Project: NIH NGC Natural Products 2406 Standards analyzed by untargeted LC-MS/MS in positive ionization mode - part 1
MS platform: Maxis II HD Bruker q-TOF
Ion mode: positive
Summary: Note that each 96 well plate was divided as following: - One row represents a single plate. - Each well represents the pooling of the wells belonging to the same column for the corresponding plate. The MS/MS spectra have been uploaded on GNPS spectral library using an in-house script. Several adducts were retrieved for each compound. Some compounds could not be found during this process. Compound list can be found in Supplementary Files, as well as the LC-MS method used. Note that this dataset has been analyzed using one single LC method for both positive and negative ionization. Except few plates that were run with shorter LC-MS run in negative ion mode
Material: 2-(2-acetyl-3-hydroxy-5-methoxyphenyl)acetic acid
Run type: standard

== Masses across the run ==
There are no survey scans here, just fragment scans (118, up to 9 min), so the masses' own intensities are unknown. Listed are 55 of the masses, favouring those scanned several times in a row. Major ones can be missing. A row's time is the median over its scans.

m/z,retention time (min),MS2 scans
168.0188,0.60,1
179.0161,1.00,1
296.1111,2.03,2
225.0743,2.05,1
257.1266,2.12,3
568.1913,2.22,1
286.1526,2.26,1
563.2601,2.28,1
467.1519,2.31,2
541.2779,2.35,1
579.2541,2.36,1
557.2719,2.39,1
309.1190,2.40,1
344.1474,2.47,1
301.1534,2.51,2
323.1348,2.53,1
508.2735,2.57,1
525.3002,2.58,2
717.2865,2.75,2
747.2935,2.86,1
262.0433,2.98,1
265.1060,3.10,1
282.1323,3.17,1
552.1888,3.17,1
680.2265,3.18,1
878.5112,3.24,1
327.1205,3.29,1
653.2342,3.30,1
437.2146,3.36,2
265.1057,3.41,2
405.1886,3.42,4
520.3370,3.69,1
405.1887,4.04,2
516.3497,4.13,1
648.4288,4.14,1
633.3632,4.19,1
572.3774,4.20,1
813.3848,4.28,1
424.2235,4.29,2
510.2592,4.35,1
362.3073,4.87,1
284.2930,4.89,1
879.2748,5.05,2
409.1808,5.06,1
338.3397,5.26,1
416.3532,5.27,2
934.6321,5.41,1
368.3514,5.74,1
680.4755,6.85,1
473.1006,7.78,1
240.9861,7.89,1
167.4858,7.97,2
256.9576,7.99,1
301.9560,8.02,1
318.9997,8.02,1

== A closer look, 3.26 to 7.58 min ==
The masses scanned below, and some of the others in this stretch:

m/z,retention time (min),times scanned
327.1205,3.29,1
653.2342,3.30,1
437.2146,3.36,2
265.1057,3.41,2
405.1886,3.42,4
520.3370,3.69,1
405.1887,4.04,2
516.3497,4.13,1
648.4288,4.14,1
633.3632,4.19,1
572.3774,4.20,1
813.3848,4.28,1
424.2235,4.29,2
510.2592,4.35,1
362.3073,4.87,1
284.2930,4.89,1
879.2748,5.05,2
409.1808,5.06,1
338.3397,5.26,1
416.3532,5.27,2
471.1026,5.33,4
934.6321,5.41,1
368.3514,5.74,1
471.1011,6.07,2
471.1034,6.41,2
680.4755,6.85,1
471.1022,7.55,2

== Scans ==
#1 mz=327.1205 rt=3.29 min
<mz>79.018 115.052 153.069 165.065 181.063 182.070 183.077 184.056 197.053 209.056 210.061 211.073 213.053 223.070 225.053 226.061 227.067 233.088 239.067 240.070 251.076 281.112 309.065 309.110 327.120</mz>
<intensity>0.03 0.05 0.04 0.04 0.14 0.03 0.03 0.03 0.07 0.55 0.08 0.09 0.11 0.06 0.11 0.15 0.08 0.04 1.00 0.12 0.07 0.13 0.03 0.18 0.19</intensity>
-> Tentative composition C19H19O5+. This scan alone may not settle the call. Some main peaks are unassigned, so the spectrum may be mixed.

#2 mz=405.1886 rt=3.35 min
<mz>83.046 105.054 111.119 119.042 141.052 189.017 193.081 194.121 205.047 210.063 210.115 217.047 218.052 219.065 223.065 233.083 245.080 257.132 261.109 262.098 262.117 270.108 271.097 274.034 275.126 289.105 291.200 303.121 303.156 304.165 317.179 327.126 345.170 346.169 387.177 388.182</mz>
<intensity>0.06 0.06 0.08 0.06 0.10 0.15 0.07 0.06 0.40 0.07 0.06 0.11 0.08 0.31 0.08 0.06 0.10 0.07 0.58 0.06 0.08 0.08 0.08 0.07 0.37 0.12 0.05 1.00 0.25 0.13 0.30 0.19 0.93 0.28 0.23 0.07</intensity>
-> Ion C22H29O7+, likely [M+H]+ of C22H28O7; structure open. Confidence 0.95. Likely class: Benzopyrans.
Peak formulas, by exact mass:
m/z 105.054 C4H9O3+
m/z 111.119 C8H15+
m/z 219.065 C12H11O4+
m/z 233.083 C13H13O4+
m/z 245.080 C14H13O4+
m/z 257.132 C20H17+
m/z 271.097 C16H15O4+
m/z 275.126 C16H19O4+
m/z 289.105 C16H17O5+
m/z 303.121 C17H19O5+
m/z 303.156 C18H23O4+
m/z 327.126 C19H19O5+
m/z 345.170 C20H25O5+ (loss of C2H4O2)
m/z 387.177 C22H27O6+ (loss of H2O)

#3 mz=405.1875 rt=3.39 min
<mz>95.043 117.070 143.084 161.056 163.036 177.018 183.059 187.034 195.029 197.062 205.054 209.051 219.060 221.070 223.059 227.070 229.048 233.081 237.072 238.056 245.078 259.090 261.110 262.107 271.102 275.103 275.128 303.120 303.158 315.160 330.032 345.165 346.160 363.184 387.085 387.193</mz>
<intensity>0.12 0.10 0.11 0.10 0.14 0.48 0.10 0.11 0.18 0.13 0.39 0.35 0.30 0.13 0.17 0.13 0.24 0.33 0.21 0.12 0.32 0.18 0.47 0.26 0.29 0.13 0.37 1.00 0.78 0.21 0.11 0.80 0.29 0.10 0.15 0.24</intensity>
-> Ion C22H29O7+, likely [M+H]+ of C22H28O7; structure open. Confidence 0.91. Likely class: Benzopyrans. This scan alone may not settle the call.
Peak formulas, by exact mass:
m/z 117.070 C9H9+
m/z 143.084 C11H11+
m/z 177.018 C9H5O4+
m/z 195.029 C9H7O5+
m/z 197.062 C13H9O2+
m/z 223.059 C11H11O5+
m/z 227.070 C14H11O3+
m/z 229.048 C13H9O4+
m/z 233.081 C13H13O4+
m/z 245.078 C14H13O4+
m/z 261.110 C15H17O4+
m/z 275.128 C16H19O4+
m/z 303.120 C17H19O5+
m/z 303.158 C18H23O4+
m/z 315.160 C19H23O4+ (loss of C3H6O3)
m/z 363.184 C20H27O6+ (loss of C2H2O)

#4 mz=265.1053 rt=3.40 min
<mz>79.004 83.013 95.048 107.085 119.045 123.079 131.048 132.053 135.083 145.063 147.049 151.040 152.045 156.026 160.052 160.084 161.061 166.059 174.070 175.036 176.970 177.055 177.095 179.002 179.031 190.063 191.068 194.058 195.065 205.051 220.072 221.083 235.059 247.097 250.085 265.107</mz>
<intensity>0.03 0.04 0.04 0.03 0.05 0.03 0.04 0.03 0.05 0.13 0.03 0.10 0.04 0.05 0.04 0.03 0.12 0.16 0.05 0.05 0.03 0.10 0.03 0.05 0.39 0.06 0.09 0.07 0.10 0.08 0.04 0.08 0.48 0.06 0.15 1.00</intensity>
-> [M+H]+ of C14H16O5; probably 4,7,8-trimethoxy-3,5-dimethylchromen-2-one, COc1cc(C)c2c(OC)c(C)c(=O)oc2c1OC or a near isomer. Confidence 0.76.
Possible structures for C14H16O5 [M+H]+ (probability):
47% 4,7,8-trimethoxy-3,5-dimethylchromen-2-one, COc1cc(C)c2c(OC)c(C)c(=O)oc2c1OC
7% 4,6,7-trimethoxy-3,5-dimethylcoumarin, COc1cc2oc(=O)c(C)c(OC)c2c(C)c1OC
46% none of these
Peak formulas, by exact mass:
m/z 83.013 C4H3O2+
m/z 95.048 C6H7O+
m/z 107.085 C8H11+
m/z 123.079 C8H11O+
m/z 131.048 C9H7O+
m/z 145.063 C10H9O+
m/z 151.040 C8H7O3+
m/z 161.061 C10H9O2+
m/z 177.055 C10H9O3+ (loss of C4H8O2)
m/z 195.065 C10H11O4+ (loss of C4H6O)
m/z 205.051 C11H9O4+ (loss of C3H8O)
m/z 221.083 C12H13O4+ (loss of C2H4O)
m/z 235.059 C12H11O5+ (loss of C2H6)
m/z 247.097 C14H15O4+ (loss of H2O)
m/z 265.107 precursor

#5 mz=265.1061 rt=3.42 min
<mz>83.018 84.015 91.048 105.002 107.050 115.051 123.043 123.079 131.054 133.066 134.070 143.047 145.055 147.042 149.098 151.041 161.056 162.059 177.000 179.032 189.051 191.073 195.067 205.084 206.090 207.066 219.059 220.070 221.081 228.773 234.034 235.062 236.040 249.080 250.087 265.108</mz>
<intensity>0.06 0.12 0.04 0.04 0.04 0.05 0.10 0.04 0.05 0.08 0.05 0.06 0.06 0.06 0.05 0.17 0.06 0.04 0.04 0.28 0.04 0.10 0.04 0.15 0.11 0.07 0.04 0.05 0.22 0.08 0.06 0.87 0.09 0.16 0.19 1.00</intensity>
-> [M+H]+ of C14H16O5; probably 4,7,8-trimethoxy-3,5-dimethylchromen-2-one, COc1cc(C)c2c(OC)c(C)c(=O)oc2c1OC or a near isomer. Confidence 0.87. Likely class: Coumarins and derivatives.
Possible structures for C14H16O5 [M+H]+ (probability):
43% 4,7,8-trimethoxy-3,5-dimethylchromen-2-one, COc1cc(C)c2c(OC)c(C)c(=O)oc2c1OC
12% 4,6,7-trimethoxy-3,5-dimethylcoumarin, COc1cc2oc(=O)c(C)c(OC)c2c(C)c1OC
45% none of these
Peak formulas, by exact mass:
m/z 107.050 C7H7O+
m/z 123.043 C7H7O2+
m/z 123.079 C8H11O+
m/z 133.066 C9H9O+
m/z 191.073 C11H11O3+ (loss of C3H6O2)
m/z 195.067 C10H11O4+ (loss of C4H6O)
m/z 205.084 C12H13O3+ (loss of C2H4O2)
m/z 207.066 C11H11O4+ (loss of C3H6O)
m/z 221.081 C12H13O4+ (loss of C2H4O)
m/z 235.062 C12H11O5+ (loss of C2H6)
m/z 265.108 precursor

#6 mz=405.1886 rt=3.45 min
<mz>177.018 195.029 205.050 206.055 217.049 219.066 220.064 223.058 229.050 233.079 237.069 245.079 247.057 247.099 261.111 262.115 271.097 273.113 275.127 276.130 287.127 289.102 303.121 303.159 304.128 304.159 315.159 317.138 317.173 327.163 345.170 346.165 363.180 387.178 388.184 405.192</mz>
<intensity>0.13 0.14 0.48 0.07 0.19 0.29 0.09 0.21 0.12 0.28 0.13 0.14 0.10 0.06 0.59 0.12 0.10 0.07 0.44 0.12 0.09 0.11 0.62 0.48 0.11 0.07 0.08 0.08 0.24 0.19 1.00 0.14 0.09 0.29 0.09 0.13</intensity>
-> Ion C22H29O7+, likely [M+H]+ of C22H28O7; structure open. Confidence 0.97. Likely class: Benzopyrans.
Peak formulas, by exact mass:
m/z 177.018 C9H5O4+
m/z 195.029 C9H7O5+
m/z 205.050 C11H9O4+
m/z 217.049 C12H9O4+
m/z 219.066 C12H11O4+
m/z 223.058 C11H11O5+
m/z 229.050 C13H9O4+
m/z 233.079 C13H13O4+
m/z 245.079 C14H13O4+
m/z 247.099 C14H15O4+
m/z 261.111 C15H17O4+
m/z 271.097 C16H15O4+
m/z 273.113 C16H17O4+
m/z 275.127 C16H19O4+
m/z 287.127 C17H19O4+
m/z 303.121 C17H19O5+
m/z 303.159 C18H23O4+
m/z 315.159 C19H23O4+ (loss of C3H6O3)
m/z 317.138 C18H21O5+ (loss of C4H8O2)
m/z 317.173 C19H25O4+ (loss of C3H4O3)
m/z 327.163 C20H23O4+ (loss of C2H6O3)
m/z 345.170 C20H25O5+ (loss of C2H4O2)
m/z 363.180 C20H27O6+ (loss of C2H2O)
m/z 387.178 C22H27O6+ (loss of H2O)
m/z 405.192 precursor

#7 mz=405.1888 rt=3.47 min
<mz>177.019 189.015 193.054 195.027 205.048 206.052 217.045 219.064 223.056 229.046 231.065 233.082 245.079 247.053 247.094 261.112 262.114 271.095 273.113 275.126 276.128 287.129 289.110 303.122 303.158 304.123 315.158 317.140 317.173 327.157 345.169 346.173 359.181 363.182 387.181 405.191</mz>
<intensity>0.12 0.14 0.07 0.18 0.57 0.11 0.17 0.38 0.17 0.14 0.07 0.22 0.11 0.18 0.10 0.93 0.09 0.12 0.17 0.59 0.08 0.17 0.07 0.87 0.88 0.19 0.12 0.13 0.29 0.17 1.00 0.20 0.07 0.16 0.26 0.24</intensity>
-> Ion C22H29O7+, likely [M+H]+ of C22H28O7; structure open. Confidence 0.97. Likely class: Benzopyrans.
Peak formulas, by exact mass:
m/z 177.019 C9H5O4+
m/z 195.027 C9H7O5+
m/z 205.048 C11H9O4+
m/z 219.064 C12H11O4+
m/z 231.065 C13H11O4+
m/z 233.082 C13H13O4+
m/z 245.079 C14H13O4+
m/z 247.094 C14H15O4+
m/z 261.112 C15H17O4+
m/z 271.095 C16H15O4+
m/z 273.113 C16H17O4+
m/z 275.126 C16H19O4+
m/z 287.129 C17H19O4+
m/z 289.110 C16H17O5+
m/z 303.122 C17H19O5+
m/z 303.158 C18H23O4+
m/z 315.158 C19H23O4+ (loss of C3H6O3)
m/z 317.140 C18H21O5+ (loss of C4H8O2)
m/z 317.173 C19H25O4+ (loss of C3H4O3)
m/z 327.157 C20H23O4+ (loss of C2H6O3)
m/z 345.169 C20H25O5+ (loss of C2H4O2)
m/z 359.181 C21H27O5+ (loss of CH2O2)
m/z 363.182 C20H27O6+ (loss of C2H2O)
m/z 387.181 C22H27O6+ (loss of H2O)
m/z 405.191 precursor

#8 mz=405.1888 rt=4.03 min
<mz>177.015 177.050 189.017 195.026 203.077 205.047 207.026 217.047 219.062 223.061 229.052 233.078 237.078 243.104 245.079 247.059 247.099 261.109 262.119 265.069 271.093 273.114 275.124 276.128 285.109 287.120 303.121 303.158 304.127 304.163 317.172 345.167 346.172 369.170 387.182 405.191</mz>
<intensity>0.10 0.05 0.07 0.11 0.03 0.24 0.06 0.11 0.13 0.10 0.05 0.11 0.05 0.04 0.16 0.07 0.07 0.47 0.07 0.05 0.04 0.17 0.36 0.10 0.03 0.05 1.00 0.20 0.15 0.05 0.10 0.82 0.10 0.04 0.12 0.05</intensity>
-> Ion C22H29O7+, likely [M+H]+ of C22H28O7; structure open. Confidence 0.98. Likely class: Benzopyrans.
Peak formulas, by exact mass:
m/z 217.047 C12H9O4+
m/z 223.061 C11H11O5+
m/z 229.052 C13H9O4+
m/z 233.078 C13H13O4+
m/z 237.078 C12H13O5+
m/z 243.104 C15H15O3+
m/z 245.079 C14H13O4+
m/z 247.059 C13H11O5+
m/z 247.099 C14H15O4+
m/z 261.109 C15H17O4+
m/z 265.069 C13H13O6+
m/z 273.114 C16H17O4+
m/z 303.121 C17H19O5+
m/z 303.158 C18H23O4+
m/z 317.172 C19H25O4+ (loss of C3H4O3)
m/z 345.167 C20H25O5+ (loss of C2H4O2)
m/z 369.170 C22H25O5+ (loss of 2 H2O)
m/z 387.182 C22H27O6+ (loss of H2O)
m/z 405.191 precursor

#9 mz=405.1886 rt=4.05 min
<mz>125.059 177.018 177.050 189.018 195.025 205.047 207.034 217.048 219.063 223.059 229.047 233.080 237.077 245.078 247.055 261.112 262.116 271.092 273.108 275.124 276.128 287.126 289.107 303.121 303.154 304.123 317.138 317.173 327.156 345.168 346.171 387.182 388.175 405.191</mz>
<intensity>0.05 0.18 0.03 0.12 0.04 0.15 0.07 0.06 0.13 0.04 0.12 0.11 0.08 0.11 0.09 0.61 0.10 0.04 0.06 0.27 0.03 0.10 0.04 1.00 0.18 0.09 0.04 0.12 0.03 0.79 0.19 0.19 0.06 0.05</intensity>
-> Ion C22H29O7+, likely [M+H]+ of C22H28O7; structure open. Confidence 0.98. Likely class: Benzopyrans.
Peak formulas, by exact mass:
m/z 125.059 C7H9O2+
m/z 177.018 C9H5O4+
m/z 205.047 C11H9O4+
m/z 217.048 C12H9O4+
m/z 219.063 C12H11O4+
m/z 223.059 C11H11O5+
m/z 229.047 C13H9O4+
m/z 233.080 C13H13O4+
m/z 237.077 C12H13O5+
m/z 245.078 C14H13O4+
m/z 261.112 C15H17O4+
m/z 287.126 C17H19O4+
m/z 303.121 C17H19O5+
m/z 317.173 C19H25O4+ (loss of C3H4O3)
m/z 345.168 C20H25O5+ (loss of C2H4O2)
m/z 387.182 C22H27O6+ (loss of H2O)
m/z 405.191 precursor

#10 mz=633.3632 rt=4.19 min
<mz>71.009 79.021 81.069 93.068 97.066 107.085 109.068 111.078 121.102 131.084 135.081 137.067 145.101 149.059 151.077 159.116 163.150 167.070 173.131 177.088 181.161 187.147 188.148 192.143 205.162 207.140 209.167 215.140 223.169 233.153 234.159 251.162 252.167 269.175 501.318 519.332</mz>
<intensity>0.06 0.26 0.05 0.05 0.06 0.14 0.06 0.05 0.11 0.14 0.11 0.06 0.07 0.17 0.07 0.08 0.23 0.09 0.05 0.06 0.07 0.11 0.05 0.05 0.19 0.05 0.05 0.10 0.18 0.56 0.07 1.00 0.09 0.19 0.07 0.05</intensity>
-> Tentative composition C35H53O10+. Confidence 0.80.
Peak formulas, by exact mass:
m/z 81.069 C6H9+
m/z 97.066 C6H9O+
m/z 107.085 C8H11+
m/z 121.102 C9H13+
m/z 131.084 C10H11+
m/z 135.081 C9H11O+
m/z 145.101 C11H13+
m/z 149.059 C9H9O2+
m/z 159.116 C12H15+
m/z 163.150 C12H19+
m/z 167.070 C9H11O3+
m/z 173.131 C13H17+
m/z 187.147 C14H19+
m/z 207.140 C13H19O2+
m/z 223.169 C14H23O2+
m/z 233.153 C15H21O2+
m/z 251.162 C15H23O3+
m/z 269.175 C15H25O4+
m/z 501.318 C30H45O6+
m/z 519.332 C30H47O7+

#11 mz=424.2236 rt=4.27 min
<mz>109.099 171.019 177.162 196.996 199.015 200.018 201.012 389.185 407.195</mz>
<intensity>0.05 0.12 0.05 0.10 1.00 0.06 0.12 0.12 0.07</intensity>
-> [M+NH4]+ of C23H31ClO4, probably Ilicicolin C, CC(=CCc1c(O)c(Cl)c(C)c(C=O)c1O)CCC1(C)C(C)CCC(=O)C1C. Confidence 0.80. Likely class: Organooxygen compounds.
Possible structures for C23H31ClO4 [M+NH4]+ (probability):
80% Ilicicolin C, CC(=CCc1c(O)c(Cl)c(C)c(C=O)c1O)CCC1(C)C(C)CCC(=O)C1C
7% CC(=CCc1c(O)c(Cl)c(C)c(C=O)c1O)CCC1(C)CCC(C)C(=O)C1C
13% none of these
Peak formulas, by exact mass:
m/z 109.099 C8H13+
m/z 177.162 C13H21+
m/z 199.015 C9H8ClO3+ (*Cc1c(O)c(Cl)c(C)c(C=O)c1O)
m/z 201.012 C12H6ClO+
m/z 389.185 C23H30ClO3+ (loss of H2O + NH3)
m/z 407.195 C23H32ClO4+ (loss of NH3)

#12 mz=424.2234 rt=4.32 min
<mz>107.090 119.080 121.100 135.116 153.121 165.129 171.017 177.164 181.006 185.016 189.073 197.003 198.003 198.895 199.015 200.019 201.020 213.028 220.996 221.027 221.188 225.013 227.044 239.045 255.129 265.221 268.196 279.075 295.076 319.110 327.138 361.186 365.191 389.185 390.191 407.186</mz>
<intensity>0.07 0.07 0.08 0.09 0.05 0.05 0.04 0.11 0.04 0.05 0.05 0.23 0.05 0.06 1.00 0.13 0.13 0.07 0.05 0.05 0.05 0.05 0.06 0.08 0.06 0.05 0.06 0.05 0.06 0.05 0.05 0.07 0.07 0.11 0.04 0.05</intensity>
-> Ion formula C23H35ClNO4+; adduct and structure open. Confidence 0.96.
Peak formulas, by exact mass:
m/z 121.100 C9H13+
m/z 135.116 C10H15+
m/z 165.129 C11H17O+
m/z 177.164 C13H21+
m/z 181.006 C9H6ClO2+
m/z 185.016 C12H6Cl+
m/z 199.015 C9H8ClO3+
m/z 221.188 C15H25O+
m/z 227.044 C11H12ClO3+
m/z 239.045 C12H12ClO3+
m/z 279.075 C15H16ClO3+
m/z 295.076 C15H16ClO4+
m/z 327.138 C17H24ClO4+ (loss of C6H11N)
m/z 365.191 C21H30ClO3+ (loss of C2H5NO)
m/z 389.185 C23H30ClO3+ (loss of H2O + NH3)

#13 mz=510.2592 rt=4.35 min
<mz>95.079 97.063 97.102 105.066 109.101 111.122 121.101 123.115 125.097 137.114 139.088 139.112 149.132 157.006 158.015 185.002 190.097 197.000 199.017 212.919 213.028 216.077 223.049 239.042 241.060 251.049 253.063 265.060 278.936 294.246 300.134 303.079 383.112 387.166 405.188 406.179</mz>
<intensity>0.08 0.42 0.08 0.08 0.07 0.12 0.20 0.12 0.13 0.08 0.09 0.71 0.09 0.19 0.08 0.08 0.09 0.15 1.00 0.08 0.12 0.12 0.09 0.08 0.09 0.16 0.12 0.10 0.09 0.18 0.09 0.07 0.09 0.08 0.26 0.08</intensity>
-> Tentative composition C27H41ClNO6+. Confidence 0.59.
Peak formulas, by exact mass:
m/z 97.063 C6H9O+
m/z 97.102 C7H13+
m/z 109.101 C8H13+
m/z 121.101 C9H13+
m/z 123.115 C9H15+
m/z 125.097 C8H13O+
m/z 139.112 C9H15O+
m/z 149.132 C11H17+
m/z 157.006 C7H6ClO2+
m/z 197.000 C9H6ClO3+
m/z 216.077 C10H15ClNO2+
m/z 241.060 C12H14ClO3+
m/z 265.060 C14H14ClO3+
m/z 294.246 C18H32NO2+
m/z 300.134 C15H23ClNO3+
m/z 406.179 C22H29ClNO4+

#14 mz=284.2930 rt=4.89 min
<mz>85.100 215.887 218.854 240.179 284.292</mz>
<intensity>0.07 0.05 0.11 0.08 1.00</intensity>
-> Tentative composition C18H38NO+.

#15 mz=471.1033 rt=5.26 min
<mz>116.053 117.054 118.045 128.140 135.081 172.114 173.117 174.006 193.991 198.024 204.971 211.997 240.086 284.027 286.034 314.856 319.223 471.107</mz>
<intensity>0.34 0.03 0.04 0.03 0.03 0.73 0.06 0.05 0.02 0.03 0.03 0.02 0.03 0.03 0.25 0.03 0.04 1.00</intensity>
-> Likely aluminium adduct ion: AlC17H25O12Na+. Confidence 0.61.

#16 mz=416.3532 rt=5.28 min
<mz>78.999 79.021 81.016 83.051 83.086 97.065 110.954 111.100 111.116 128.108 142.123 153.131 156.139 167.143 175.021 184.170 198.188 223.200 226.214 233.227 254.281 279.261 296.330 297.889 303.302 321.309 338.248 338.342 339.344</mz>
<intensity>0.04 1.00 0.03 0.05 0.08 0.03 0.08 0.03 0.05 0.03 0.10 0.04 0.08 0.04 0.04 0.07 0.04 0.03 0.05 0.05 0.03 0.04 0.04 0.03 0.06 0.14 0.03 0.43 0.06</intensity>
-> Tentative composition C27H46NO2+. Some main peaks are unassigned, so the spectrum may be mixed.

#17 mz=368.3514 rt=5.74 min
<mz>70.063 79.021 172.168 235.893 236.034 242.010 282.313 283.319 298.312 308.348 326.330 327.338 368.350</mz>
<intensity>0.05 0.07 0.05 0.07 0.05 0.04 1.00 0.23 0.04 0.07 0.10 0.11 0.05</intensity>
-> Ion formula C23H46NO2+; adduct and structure open. Confidence 0.99.
Peak formulas, by exact mass:
m/z 172.168 C10H22NO+
m/z 282.313 C19H40N+ (loss of C4H6O2)
m/z 368.350 precursor

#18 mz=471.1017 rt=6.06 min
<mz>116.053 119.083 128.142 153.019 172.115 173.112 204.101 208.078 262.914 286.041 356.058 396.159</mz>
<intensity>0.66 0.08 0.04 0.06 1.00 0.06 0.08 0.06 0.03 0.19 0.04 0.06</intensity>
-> Likely aluminium adduct ion: AlC17H25O12Na+. Confidence 0.61.

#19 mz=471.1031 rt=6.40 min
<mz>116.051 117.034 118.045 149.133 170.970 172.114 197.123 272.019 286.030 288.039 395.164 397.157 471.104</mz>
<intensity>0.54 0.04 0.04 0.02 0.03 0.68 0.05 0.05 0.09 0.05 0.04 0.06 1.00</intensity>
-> Likely aluminium adduct ion: AlC17H25O12Na+. Confidence 0.61.

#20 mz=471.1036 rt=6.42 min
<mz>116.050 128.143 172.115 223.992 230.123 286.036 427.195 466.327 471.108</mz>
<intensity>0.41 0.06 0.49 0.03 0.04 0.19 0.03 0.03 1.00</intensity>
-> Likely aluminium adduct ion: AlC17H25O12Na+. Confidence 0.61.

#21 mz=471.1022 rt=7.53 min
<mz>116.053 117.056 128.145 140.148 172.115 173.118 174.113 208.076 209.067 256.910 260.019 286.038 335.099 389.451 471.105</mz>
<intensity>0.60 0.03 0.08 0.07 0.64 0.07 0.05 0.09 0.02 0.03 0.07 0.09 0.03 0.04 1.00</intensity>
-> Likely aluminium adduct ion: AlC17H25O12Na+. Confidence 0.61.

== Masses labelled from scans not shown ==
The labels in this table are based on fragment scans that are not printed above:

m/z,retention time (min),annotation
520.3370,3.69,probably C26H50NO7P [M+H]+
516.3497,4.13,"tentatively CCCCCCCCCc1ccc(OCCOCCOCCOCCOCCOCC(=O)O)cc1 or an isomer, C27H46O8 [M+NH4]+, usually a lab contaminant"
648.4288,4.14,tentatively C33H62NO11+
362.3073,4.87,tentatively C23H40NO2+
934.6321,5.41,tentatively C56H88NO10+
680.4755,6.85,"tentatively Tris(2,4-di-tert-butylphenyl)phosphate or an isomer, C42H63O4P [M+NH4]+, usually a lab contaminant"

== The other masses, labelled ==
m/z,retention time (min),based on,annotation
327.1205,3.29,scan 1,tentatively C19H19O5+ (the spectrum may be mixed)
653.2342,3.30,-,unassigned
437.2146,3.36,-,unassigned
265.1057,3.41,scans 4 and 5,"likely 4,7,8-trimethoxy-3,5-dimethylchromen-2-one or an isomer, C14H16O5 [M+H]+"
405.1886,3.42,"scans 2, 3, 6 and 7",probably C22H28O7 [M+H]+
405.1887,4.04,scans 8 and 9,probably C22H28O7 [M+H]+
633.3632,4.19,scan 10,tentatively C35H53O10+
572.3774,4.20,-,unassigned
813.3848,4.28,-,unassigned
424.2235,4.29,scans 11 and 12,"likely Ilicicolin C, C23H31ClO4 [M+NH4]+"
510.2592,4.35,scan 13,tentatively C27H41ClNO6+
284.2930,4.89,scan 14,tentatively C18H38NO+
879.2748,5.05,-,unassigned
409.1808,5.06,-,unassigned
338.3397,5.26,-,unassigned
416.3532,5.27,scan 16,tentatively C27H46NO2+ (the spectrum may be mixed)
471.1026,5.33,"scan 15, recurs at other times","probably an aluminium adduct ion (perhaps background, or a peak's tail)"
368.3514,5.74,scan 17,C23H46NO2+
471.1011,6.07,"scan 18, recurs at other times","probably an aluminium adduct ion (perhaps background, or a peak's tail)"
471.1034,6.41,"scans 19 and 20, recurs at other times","probably an aluminium adduct ion (perhaps background, or a peak's tail)"
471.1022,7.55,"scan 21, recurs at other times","probably an aluminium adduct ion (perhaps background, or a peak's tail)"